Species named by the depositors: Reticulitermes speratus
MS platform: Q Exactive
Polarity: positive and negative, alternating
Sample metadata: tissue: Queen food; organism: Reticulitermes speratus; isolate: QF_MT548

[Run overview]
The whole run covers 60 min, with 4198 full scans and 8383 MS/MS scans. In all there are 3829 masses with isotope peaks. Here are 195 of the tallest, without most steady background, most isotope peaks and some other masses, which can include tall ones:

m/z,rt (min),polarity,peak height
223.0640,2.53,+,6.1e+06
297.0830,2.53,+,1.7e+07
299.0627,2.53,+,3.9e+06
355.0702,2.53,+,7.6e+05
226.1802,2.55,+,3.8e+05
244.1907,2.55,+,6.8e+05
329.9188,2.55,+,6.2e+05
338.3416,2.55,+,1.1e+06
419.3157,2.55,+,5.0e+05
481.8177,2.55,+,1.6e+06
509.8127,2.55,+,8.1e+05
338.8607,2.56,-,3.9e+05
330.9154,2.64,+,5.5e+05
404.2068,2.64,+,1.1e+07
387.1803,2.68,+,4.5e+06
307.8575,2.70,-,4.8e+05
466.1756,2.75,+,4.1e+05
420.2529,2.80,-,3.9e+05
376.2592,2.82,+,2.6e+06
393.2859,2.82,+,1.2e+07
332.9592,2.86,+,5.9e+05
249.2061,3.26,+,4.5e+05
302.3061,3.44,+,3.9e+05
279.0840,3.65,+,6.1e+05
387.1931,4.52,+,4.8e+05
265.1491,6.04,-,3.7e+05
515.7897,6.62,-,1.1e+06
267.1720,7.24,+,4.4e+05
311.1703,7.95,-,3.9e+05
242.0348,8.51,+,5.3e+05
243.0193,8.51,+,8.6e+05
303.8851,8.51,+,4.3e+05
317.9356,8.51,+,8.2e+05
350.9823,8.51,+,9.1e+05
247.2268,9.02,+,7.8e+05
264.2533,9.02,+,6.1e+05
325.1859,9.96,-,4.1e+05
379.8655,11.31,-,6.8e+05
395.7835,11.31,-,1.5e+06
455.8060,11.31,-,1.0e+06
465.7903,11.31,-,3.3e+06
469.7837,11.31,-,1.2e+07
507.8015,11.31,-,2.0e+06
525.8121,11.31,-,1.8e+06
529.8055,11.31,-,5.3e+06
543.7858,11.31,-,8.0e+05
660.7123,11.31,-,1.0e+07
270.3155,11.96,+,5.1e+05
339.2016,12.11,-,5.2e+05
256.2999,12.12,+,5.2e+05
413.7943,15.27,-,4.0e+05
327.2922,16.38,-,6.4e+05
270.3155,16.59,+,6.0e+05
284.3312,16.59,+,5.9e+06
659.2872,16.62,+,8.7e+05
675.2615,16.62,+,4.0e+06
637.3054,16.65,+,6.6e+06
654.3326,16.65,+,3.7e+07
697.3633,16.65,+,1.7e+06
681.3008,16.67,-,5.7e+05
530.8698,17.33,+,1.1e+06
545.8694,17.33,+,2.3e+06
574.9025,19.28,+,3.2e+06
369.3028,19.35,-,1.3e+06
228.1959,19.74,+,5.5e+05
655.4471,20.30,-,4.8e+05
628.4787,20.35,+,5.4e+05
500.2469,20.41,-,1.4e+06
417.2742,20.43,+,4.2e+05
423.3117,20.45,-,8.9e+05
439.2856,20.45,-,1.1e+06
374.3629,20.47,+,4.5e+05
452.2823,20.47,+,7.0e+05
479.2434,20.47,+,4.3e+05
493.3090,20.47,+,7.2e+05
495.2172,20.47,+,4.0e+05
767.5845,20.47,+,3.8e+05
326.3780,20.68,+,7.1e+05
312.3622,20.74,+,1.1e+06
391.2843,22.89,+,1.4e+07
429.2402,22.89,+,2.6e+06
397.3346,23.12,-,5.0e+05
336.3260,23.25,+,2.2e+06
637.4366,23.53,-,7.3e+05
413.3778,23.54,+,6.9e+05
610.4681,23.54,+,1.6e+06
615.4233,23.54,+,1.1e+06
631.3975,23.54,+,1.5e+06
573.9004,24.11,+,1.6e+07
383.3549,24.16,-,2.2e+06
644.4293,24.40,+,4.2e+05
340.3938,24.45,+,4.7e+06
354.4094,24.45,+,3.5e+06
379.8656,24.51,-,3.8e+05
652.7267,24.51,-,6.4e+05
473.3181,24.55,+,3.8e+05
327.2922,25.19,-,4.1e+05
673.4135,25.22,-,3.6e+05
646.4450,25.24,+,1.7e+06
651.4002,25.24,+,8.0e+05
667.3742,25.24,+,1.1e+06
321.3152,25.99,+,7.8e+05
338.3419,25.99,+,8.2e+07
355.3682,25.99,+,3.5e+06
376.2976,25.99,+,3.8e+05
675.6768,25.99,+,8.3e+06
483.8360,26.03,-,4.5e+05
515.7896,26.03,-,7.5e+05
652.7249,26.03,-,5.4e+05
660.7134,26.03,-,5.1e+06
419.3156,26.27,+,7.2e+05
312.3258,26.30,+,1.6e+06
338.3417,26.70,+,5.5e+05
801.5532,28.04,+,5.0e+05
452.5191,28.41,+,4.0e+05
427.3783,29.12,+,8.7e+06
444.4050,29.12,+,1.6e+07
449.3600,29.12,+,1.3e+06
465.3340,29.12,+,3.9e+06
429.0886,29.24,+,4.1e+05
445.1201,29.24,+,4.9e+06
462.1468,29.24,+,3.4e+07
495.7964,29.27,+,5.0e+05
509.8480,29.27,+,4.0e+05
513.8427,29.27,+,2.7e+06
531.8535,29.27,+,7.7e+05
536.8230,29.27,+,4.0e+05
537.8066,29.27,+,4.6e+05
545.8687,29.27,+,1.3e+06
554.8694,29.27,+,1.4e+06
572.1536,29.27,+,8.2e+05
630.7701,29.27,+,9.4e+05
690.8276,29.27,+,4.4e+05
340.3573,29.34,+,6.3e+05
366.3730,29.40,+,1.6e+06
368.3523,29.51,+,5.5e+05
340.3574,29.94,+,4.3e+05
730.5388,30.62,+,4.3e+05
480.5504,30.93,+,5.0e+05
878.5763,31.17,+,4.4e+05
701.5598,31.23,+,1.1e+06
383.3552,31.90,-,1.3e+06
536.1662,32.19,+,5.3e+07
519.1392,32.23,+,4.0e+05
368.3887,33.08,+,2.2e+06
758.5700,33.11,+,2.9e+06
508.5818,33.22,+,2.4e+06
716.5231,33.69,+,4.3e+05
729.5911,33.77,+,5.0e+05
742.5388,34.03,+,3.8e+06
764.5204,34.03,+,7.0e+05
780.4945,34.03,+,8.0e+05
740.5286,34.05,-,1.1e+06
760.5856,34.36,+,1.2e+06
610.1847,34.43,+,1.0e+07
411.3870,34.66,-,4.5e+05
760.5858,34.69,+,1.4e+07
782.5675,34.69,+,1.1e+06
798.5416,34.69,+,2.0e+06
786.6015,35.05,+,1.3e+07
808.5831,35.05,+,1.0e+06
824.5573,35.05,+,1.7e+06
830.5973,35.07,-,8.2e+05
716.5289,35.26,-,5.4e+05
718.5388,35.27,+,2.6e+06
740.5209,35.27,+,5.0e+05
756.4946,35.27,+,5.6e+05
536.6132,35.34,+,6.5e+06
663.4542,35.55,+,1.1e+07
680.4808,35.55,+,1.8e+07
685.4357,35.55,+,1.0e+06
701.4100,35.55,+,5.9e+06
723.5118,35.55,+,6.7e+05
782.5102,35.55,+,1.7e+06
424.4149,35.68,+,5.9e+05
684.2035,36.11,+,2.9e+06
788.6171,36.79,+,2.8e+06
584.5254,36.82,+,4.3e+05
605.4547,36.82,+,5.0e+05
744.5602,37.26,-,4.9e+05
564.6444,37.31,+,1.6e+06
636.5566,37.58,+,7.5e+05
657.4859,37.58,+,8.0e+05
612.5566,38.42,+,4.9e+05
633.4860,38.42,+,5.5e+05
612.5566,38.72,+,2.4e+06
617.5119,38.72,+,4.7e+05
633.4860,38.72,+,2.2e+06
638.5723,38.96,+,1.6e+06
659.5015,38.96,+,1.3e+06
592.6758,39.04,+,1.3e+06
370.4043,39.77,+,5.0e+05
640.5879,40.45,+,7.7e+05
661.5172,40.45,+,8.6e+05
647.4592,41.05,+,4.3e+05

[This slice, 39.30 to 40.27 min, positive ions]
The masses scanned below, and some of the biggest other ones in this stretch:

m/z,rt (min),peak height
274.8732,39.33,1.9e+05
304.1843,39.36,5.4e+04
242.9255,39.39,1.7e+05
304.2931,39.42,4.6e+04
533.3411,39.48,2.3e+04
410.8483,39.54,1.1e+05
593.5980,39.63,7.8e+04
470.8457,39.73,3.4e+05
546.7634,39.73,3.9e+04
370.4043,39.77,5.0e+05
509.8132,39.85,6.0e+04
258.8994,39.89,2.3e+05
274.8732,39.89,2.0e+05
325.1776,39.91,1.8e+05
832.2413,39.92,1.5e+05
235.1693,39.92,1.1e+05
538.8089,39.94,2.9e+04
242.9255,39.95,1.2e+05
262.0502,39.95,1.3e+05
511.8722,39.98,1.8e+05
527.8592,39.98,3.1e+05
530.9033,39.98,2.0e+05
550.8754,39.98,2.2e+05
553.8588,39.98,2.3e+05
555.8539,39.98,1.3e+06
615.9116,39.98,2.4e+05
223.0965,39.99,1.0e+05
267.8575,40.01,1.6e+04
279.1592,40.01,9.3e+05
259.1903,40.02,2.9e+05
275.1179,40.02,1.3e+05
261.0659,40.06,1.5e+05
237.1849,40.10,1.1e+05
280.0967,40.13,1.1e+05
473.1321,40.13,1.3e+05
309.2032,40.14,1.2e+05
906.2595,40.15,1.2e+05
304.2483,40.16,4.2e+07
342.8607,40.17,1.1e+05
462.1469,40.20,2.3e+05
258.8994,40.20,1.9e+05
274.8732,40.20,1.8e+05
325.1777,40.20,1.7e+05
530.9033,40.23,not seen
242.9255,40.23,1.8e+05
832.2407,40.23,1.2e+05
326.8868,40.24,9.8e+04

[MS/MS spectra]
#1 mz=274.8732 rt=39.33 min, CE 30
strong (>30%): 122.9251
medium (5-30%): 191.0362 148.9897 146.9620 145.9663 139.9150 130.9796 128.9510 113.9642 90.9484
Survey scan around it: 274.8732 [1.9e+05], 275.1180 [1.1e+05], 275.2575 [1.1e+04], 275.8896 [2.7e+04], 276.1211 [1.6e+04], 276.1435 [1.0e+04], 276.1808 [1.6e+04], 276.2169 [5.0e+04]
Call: Reads as inorganic or metal-containing ion.

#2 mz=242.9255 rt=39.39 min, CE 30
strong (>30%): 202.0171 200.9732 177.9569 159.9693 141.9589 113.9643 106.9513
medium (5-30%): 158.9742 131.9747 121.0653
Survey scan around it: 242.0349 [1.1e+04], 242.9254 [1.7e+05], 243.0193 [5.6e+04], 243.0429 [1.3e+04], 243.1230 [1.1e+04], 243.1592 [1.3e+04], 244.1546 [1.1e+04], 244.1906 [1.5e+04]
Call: Reads as inorganic or metal-containing ion.

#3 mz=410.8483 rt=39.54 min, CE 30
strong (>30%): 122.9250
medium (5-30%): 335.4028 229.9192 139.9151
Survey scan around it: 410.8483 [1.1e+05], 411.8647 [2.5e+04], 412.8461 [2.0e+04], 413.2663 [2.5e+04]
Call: Reads as inorganic or metal-containing ion.

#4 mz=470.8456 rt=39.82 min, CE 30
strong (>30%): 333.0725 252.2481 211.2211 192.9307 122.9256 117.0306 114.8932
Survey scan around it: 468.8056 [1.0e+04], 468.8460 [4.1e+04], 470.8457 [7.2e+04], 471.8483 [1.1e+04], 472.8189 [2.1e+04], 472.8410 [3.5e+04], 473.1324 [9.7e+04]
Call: Reads as inorganic or metal-containing ion. A better scan would help confirm this.

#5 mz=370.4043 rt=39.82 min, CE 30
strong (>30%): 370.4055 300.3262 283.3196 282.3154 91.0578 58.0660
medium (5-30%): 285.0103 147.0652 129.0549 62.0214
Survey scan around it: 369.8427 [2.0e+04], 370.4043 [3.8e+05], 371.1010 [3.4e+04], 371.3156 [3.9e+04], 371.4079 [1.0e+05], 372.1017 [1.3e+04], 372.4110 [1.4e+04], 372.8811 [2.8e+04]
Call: Best ion formula, uncertain: C24H52NO+.
Annotated peaks: 370.4055 C24H52NO+ (precursor); 300.3262 C19H42NO+ (loss of C5H10); 282.3154 C19H40N+ (loss of C5H12O); 58.0660 C3H8N+

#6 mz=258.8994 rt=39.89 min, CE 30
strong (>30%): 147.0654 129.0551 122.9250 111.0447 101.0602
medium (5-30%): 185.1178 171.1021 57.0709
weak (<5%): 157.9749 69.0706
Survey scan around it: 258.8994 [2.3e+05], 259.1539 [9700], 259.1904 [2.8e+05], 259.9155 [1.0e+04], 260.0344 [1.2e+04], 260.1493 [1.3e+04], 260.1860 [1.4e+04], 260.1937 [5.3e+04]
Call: Unknown. The spectrum may be mixed.

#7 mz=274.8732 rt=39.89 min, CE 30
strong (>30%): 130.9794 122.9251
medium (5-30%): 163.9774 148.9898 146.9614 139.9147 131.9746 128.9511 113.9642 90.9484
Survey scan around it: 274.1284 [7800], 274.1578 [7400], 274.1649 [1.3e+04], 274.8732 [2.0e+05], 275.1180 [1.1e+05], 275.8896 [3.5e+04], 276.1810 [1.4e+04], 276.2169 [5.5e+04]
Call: Reads as inorganic or metal-containing ion.

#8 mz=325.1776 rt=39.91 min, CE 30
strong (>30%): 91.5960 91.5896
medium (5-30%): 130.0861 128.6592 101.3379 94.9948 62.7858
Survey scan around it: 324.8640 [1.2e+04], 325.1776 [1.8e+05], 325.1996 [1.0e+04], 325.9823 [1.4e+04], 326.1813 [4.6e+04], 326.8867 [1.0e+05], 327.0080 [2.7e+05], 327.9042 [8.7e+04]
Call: Composition C16H30KO4+; not identified further. Another ion of the same compound would help confirm this. Much of the strong signal is not assigned to this ion.

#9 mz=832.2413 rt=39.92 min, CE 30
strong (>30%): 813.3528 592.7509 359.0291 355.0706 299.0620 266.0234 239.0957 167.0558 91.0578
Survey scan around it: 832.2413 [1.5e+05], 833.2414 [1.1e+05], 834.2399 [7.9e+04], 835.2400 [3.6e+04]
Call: Reads as siloxane background ion.

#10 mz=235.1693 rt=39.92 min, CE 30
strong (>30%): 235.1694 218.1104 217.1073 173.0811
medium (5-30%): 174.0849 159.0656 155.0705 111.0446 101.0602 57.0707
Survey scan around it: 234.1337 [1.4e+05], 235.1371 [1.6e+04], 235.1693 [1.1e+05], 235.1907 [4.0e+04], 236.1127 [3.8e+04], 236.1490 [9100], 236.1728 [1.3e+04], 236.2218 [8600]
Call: Composition C15H23O2+; not identified further. Another ion of the same compound would help confirm this. Much of the strong signal is not assigned to this ion.

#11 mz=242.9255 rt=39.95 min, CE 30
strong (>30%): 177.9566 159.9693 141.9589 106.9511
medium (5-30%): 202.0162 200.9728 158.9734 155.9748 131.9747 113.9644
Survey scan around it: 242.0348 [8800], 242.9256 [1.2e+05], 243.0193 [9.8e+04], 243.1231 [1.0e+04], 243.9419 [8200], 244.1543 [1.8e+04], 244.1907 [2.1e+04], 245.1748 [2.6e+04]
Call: Reads as inorganic or metal-containing ion.

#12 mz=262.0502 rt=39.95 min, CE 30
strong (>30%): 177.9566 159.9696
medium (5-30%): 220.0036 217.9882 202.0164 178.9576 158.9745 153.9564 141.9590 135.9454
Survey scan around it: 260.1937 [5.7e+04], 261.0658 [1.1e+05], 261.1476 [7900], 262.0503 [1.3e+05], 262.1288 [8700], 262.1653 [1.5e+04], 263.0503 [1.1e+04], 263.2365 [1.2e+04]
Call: Probably not a sample metabolite as such: iron adduct ion, FeC9H18O5+.

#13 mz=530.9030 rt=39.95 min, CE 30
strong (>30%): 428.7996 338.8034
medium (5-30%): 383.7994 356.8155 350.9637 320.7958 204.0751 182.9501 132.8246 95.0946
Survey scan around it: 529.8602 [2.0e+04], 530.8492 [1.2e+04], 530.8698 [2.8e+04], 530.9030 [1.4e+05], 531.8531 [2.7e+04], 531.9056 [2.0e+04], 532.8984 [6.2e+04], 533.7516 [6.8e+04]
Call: Reads as inorganic or metal-containing ion.

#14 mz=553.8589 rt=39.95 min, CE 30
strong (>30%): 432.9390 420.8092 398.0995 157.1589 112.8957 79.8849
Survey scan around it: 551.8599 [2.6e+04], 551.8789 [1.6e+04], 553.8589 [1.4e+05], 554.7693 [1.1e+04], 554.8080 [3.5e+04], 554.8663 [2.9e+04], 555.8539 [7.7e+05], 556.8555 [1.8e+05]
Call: Reads as inorganic or metal-containing ion.

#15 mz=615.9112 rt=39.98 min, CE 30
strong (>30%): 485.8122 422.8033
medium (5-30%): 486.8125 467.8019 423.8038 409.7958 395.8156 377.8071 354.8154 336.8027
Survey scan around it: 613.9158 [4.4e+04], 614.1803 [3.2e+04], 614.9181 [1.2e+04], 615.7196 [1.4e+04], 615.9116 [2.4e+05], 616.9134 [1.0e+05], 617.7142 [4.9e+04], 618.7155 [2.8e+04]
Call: Reads as inorganic or metal-containing ion.

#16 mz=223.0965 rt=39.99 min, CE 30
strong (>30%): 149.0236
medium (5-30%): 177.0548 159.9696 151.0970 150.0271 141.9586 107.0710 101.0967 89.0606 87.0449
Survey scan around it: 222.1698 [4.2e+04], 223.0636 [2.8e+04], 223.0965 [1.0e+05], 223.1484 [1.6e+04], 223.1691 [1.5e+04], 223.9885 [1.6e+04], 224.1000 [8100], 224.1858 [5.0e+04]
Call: Likely Diethyl phthalate, CCOC(=O)c1ccccc1C(=O)OCC (C12H14O4, [M+H]+). Likely class: Benzene and substituted derivatives.
Annotated peaks: 177.0548 C10H9O3+ (loss of C2H6O); 149.0236 C8H5O3+ (loss of C4H10O); 107.0710 C4H11O3+ (loss of C8H4O); 89.0606 C4H9O2+ (loss of C8H6O2); 87.0449 C4H7O2+ (loss of C8H8O2)
Candidates for C12H14O4 [M+H]+, with the chance of each: Diethyl phthalate, CCOC(=O)c1ccccc1C(=O)OCC (0.85); not listed (0.15)

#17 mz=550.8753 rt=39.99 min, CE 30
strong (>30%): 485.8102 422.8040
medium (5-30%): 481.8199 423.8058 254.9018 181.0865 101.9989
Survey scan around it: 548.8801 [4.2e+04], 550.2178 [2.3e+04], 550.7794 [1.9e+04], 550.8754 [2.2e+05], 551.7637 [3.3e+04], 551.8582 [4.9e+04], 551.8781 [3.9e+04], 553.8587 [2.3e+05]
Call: Reads as inorganic or metal-containing ion.

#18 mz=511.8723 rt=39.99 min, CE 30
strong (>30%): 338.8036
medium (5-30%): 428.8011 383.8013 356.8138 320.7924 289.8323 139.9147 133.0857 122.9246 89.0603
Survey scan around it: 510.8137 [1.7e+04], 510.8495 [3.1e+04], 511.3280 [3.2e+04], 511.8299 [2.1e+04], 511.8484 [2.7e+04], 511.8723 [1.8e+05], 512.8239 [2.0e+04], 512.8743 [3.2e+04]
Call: Reads as inorganic or metal-containing ion.

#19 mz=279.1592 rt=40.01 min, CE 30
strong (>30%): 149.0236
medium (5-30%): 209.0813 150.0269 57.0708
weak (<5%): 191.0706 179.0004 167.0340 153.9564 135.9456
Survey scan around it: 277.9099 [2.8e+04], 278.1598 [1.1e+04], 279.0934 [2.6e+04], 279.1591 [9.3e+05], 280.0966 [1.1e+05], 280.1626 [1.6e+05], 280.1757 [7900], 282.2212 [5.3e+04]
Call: [M+H]+ of C16H22O4; a weak lead is Dibutyl phthalate, CCCCOC(=O)c1ccccc1C(=O)OCCCC or something close to it. Likely class: Benzene and substituted derivatives.
Annotated peaks: 209.0813 C11H13O4+ (loss of C5H10); 149.0236 C8H5O3+ (loss of C8H18O); 57.0708 C4H9+

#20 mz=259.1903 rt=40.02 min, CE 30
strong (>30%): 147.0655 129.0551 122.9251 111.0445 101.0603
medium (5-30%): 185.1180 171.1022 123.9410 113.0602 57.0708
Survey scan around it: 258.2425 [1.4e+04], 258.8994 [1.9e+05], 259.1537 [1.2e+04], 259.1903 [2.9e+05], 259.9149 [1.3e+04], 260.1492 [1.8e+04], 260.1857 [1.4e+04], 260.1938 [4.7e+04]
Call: Ion C14H27O4+, likely [M+H]+ of C14H26O4; structure open. Likely class: Fatty Acyls.
Annotated peaks: 185.1180 C10H17O3+ (loss of C4H10O); 171.1022 C9H15O3+ (loss of C5H12O); 147.0655 C6H11O4+ (loss of C8H16); 129.0551 C6H9O3+ (loss of C8H18O); 113.0602 C6H9O2+ (loss of C8H18O2); 111.0445 C6H7O2+; 101.0603 C5H9O2+ (loss of C9H18O2); 57.0708 C4H9+

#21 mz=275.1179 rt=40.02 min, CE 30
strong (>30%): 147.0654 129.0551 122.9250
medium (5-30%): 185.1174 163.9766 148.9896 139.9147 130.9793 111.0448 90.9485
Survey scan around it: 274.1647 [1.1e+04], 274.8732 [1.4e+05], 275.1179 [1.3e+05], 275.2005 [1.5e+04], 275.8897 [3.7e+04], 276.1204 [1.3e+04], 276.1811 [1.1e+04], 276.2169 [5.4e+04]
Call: Probably not a sample metabolite as such: iron adduct ion, FeC12H24N2Na+. The spectrum may be mixed.

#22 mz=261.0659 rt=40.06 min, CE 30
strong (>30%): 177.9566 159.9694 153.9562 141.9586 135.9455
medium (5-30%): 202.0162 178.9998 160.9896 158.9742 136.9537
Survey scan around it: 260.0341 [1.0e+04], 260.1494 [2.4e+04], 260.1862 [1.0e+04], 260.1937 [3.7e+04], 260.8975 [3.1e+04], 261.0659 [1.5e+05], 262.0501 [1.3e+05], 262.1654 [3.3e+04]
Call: Probably not a sample metabolite as such: iron adduct ion, FeC9H19NO4+. A better scan would help confirm this.

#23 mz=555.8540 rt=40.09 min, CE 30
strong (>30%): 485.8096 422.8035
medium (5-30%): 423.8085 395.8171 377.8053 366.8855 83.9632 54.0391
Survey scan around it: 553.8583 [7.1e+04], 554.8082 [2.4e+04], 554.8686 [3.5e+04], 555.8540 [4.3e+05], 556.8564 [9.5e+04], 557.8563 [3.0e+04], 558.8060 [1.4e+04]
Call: Reads as inorganic or metal-containing ion.

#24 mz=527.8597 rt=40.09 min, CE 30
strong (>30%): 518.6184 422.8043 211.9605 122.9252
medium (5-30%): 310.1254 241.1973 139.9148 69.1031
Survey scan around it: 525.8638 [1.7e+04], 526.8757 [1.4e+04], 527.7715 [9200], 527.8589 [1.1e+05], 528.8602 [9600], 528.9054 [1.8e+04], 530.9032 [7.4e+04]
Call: Reads as inorganic or metal-containing ion.

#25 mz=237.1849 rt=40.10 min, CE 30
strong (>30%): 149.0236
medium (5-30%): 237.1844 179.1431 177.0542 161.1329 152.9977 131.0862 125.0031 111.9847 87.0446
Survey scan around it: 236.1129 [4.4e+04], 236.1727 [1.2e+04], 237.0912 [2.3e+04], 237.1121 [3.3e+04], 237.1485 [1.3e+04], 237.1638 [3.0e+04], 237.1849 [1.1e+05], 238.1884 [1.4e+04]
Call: Ion C15H25O2+, likely [M+H]+ of C15H24O2; structure open. Much of the strong signal is not assigned to this ion.

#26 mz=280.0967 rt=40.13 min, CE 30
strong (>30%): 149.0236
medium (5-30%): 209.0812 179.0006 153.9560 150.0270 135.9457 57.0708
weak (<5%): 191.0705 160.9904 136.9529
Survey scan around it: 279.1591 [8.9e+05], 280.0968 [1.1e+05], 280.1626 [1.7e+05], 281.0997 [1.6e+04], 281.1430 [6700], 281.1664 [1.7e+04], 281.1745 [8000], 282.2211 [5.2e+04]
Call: Formula candidates: C17H14NO3+ 0.74. The first would be C17H13NO3 as [M+H]+. The spectrum may be mixed.

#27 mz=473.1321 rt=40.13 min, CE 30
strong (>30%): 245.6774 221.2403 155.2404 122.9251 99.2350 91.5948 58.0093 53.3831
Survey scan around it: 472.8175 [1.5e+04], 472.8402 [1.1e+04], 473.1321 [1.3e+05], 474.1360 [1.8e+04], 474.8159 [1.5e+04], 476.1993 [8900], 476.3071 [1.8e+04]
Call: Composition C21H26KN2O8+; not identified further. Another ion of the same compound would help confirm this. Much of the strong signal is not assigned to this ion.

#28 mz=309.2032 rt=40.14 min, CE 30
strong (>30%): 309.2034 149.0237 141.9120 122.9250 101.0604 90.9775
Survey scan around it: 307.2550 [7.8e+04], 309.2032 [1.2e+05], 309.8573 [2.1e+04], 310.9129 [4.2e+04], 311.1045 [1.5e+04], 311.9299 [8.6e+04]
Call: Best ion formula, uncertain: C16H30NaO4+. Another ion of the same compound would help confirm this.

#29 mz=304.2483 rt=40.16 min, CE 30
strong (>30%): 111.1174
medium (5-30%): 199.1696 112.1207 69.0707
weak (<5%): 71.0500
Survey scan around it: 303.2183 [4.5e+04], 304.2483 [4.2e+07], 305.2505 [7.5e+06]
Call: Likely 2,2,4-Trimethyl-1,3-pentadienol diisobutyrate, CC(C)C(=O)OCC(C)(C)C(OC(=O)C(C)C)C(C)C (C16H30O4, [M+NH4]+). Likely class: Carboxylic acids and derivatives.
Annotated peaks: 199.1696 C12H23O2+ (loss of C4H11NO2); 111.1174 C8H15+ (loss of C8H19NO4); 69.0707 C5H9+
Candidates for C16H30O4 [M+NH4]+, with the chance of each: 2,2,4-Trimethyl-1,3-pentadienol diisobutyrate, CC(C)C(=O)OCC(C)(C)C(OC(=O)C(C)C)C(C)C (0.87); (3-butanoyloxy-2,2,4-trimethylpentyl) butanoate, CCCC(=O)OCC(C)(C)C(OC(=O)CCC)C(C)C (0.04); not listed (0.09)

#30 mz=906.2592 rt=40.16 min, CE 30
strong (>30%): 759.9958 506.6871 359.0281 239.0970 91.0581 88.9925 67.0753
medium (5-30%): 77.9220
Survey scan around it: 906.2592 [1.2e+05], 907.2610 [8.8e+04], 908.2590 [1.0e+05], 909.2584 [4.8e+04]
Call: Reads as siloxane background ion. A better scan would help confirm this.

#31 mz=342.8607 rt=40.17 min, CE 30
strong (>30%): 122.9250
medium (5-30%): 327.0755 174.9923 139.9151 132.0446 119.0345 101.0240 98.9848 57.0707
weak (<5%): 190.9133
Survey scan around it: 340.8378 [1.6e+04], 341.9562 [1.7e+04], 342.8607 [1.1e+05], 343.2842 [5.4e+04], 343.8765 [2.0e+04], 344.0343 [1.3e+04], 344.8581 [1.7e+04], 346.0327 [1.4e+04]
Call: Unassigned.

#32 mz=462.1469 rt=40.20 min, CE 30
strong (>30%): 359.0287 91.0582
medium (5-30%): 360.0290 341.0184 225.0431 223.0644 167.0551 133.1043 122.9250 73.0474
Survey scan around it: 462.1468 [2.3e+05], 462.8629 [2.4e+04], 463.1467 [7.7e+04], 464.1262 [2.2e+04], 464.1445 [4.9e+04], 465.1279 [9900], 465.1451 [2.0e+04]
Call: Reads as siloxane background ion.

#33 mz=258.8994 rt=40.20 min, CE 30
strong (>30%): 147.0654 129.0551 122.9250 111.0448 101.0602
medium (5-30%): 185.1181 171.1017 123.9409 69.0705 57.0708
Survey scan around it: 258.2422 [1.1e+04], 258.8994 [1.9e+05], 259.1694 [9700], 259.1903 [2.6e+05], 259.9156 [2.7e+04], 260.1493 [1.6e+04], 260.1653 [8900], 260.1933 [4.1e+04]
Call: Unknown. The spectrum may be mixed.

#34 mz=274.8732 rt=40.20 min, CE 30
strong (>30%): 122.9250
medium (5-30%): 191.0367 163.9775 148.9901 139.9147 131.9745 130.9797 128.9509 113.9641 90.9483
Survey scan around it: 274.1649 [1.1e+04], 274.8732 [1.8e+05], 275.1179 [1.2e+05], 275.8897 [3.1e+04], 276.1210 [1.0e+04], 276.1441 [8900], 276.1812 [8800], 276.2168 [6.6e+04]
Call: Reads as inorganic or metal-containing ion.

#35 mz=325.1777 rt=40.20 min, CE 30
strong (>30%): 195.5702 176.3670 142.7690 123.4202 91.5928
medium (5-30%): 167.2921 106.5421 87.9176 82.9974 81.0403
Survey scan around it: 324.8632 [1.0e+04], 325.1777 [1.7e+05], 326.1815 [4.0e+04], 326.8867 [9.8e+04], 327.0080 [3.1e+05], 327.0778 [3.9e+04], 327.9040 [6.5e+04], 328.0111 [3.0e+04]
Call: Composition C16H30KO4+; not identified further. Another ion of the same compound would help confirm this. Much of the strong signal is not assigned to this ion.

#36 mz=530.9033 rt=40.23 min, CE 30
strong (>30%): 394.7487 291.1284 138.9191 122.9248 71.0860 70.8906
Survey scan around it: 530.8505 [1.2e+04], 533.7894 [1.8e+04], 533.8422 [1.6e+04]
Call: Reads as inorganic or metal-containing ion.

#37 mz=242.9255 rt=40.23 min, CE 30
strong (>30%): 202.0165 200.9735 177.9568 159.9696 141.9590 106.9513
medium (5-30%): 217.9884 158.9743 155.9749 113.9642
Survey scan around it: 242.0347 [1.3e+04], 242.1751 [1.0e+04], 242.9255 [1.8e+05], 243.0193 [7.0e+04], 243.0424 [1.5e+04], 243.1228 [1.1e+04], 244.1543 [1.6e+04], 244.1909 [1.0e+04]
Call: Reads as inorganic or metal-containing ion.

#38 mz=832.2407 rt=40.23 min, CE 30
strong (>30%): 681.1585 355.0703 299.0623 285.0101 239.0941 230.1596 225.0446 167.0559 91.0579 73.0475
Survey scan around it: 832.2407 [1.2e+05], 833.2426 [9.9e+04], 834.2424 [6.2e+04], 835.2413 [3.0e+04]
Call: Reads as siloxane background ion.

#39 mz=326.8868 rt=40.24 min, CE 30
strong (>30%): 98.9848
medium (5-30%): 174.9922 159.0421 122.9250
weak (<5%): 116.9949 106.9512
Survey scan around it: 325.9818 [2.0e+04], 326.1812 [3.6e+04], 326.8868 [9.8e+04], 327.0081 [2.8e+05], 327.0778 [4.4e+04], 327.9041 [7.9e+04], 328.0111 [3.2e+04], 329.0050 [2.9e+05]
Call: Reads as inorganic or metal-containing ion. The spectrum may be mixed.

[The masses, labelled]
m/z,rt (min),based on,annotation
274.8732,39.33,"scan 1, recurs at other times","probably an inorganic or metal-containing ion (perhaps background, or a peak's tail)"
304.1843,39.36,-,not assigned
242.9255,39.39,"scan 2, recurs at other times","probably an inorganic or metal-containing ion (perhaps background, or a peak's tail)"
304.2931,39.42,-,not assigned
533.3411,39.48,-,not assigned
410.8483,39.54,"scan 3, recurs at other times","probably an inorganic or metal-containing ion (perhaps background, or a peak's tail)"
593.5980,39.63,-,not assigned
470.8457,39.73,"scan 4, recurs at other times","probably an inorganic or metal-containing ion (perhaps background, or a peak's tail)"
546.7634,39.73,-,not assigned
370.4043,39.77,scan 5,tentatively C24H52NO+
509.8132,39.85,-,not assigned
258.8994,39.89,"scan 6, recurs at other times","not assigned (perhaps background, or a peak's tail)"
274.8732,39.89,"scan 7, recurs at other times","probably an inorganic or metal-containing ion (perhaps background, or a peak's tail)"
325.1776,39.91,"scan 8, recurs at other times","probably C16H30KO4+ (the spectrum may be mixed) (perhaps background, or a peak's tail)"
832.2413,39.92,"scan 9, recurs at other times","probably a siloxane background ion (perhaps background, or a peak's tail)"
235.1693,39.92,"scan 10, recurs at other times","probably C15H23O2+ (the spectrum may be mixed) (perhaps background, or a peak's tail)"
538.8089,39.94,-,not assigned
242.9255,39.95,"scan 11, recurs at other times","probably an inorganic or metal-containing ion (perhaps background, or a peak's tail)"
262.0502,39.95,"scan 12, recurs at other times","probably an iron adduct ion (perhaps background, or a peak's tail)"
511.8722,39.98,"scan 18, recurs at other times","probably an inorganic or metal-containing ion (perhaps background, or a peak's tail)"
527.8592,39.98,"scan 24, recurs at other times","probably an inorganic or metal-containing ion (perhaps background, or a peak's tail)"
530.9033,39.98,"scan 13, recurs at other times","probably an inorganic or metal-containing ion (perhaps background, or a peak's tail)"
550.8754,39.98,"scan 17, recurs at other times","probably an inorganic or metal-containing ion (perhaps background, or a peak's tail)"
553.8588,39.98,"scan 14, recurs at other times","probably an inorganic or metal-containing ion (perhaps background, or a peak's tail)"
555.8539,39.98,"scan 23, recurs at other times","probably an inorganic or metal-containing ion (perhaps background, or a peak's tail)"
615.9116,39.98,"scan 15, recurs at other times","probably an inorganic or metal-containing ion (perhaps background, or a peak's tail)"
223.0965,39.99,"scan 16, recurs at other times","likely Diethyl phthalate, C12H14O4 [M+H]+, usually a lab contaminant (perhaps background, or a peak's tail)"
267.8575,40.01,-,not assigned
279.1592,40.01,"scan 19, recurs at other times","tentatively Dibutyl phthalate or an isomer, C16H22O4 [M+H]+, usually a lab contaminant (perhaps background, or a peak's tail)"
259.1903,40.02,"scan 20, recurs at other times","probably C14H26O4 [M+H]+ (perhaps background, or a peak's tail)"
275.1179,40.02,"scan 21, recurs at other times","probably an iron adduct ion (perhaps background, or a peak's tail)"
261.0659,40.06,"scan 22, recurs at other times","probably an iron adduct ion (perhaps background, or a peak's tail)"
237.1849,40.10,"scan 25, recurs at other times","probably C15H24O2 [M+H]+ (the spectrum may be mixed) (perhaps background, or a peak's tail)"
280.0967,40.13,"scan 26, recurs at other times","not assigned (perhaps background, or a peak's tail)"
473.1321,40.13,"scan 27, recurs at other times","probably C21H26KN2O8+ (the spectrum may be mixed) (perhaps background, or a peak's tail)"
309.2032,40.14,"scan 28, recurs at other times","tentatively C16H30NaO4+ (perhaps background, or a peak's tail)"
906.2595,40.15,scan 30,probably a siloxane background ion
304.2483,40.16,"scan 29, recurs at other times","likely 2,2,4-Trimethyl-1,3-pentadienol diisobutyrate, C16H30O4 [M+NH4]+, usually a lab contaminant (perhaps background, or a peak's tail)"
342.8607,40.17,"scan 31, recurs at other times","not assigned (perhaps background, or a peak's tail)"
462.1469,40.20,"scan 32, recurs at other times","probably a siloxane background ion (perhaps background, or a peak's tail)"
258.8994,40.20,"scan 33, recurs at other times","not assigned (perhaps background, or a peak's tail)"
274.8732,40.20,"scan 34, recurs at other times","probably an inorganic or metal-containing ion (perhaps background, or a peak's tail)"
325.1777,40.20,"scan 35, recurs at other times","probably C16H30KO4+ (the spectrum may be mixed) (perhaps background, or a peak's tail)"
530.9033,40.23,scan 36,"probably an inorganic or metal-containing ion (not in the survey scan, so doubtful)"
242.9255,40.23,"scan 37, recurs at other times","probably an inorganic or metal-containing ion (perhaps background, or a peak's tail)"
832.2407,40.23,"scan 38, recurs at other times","probably a siloxane background ion (perhaps background, or a peak's tail)"
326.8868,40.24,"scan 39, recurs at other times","probably an inorganic or metal-containing ion (perhaps background, or a peak's tail)"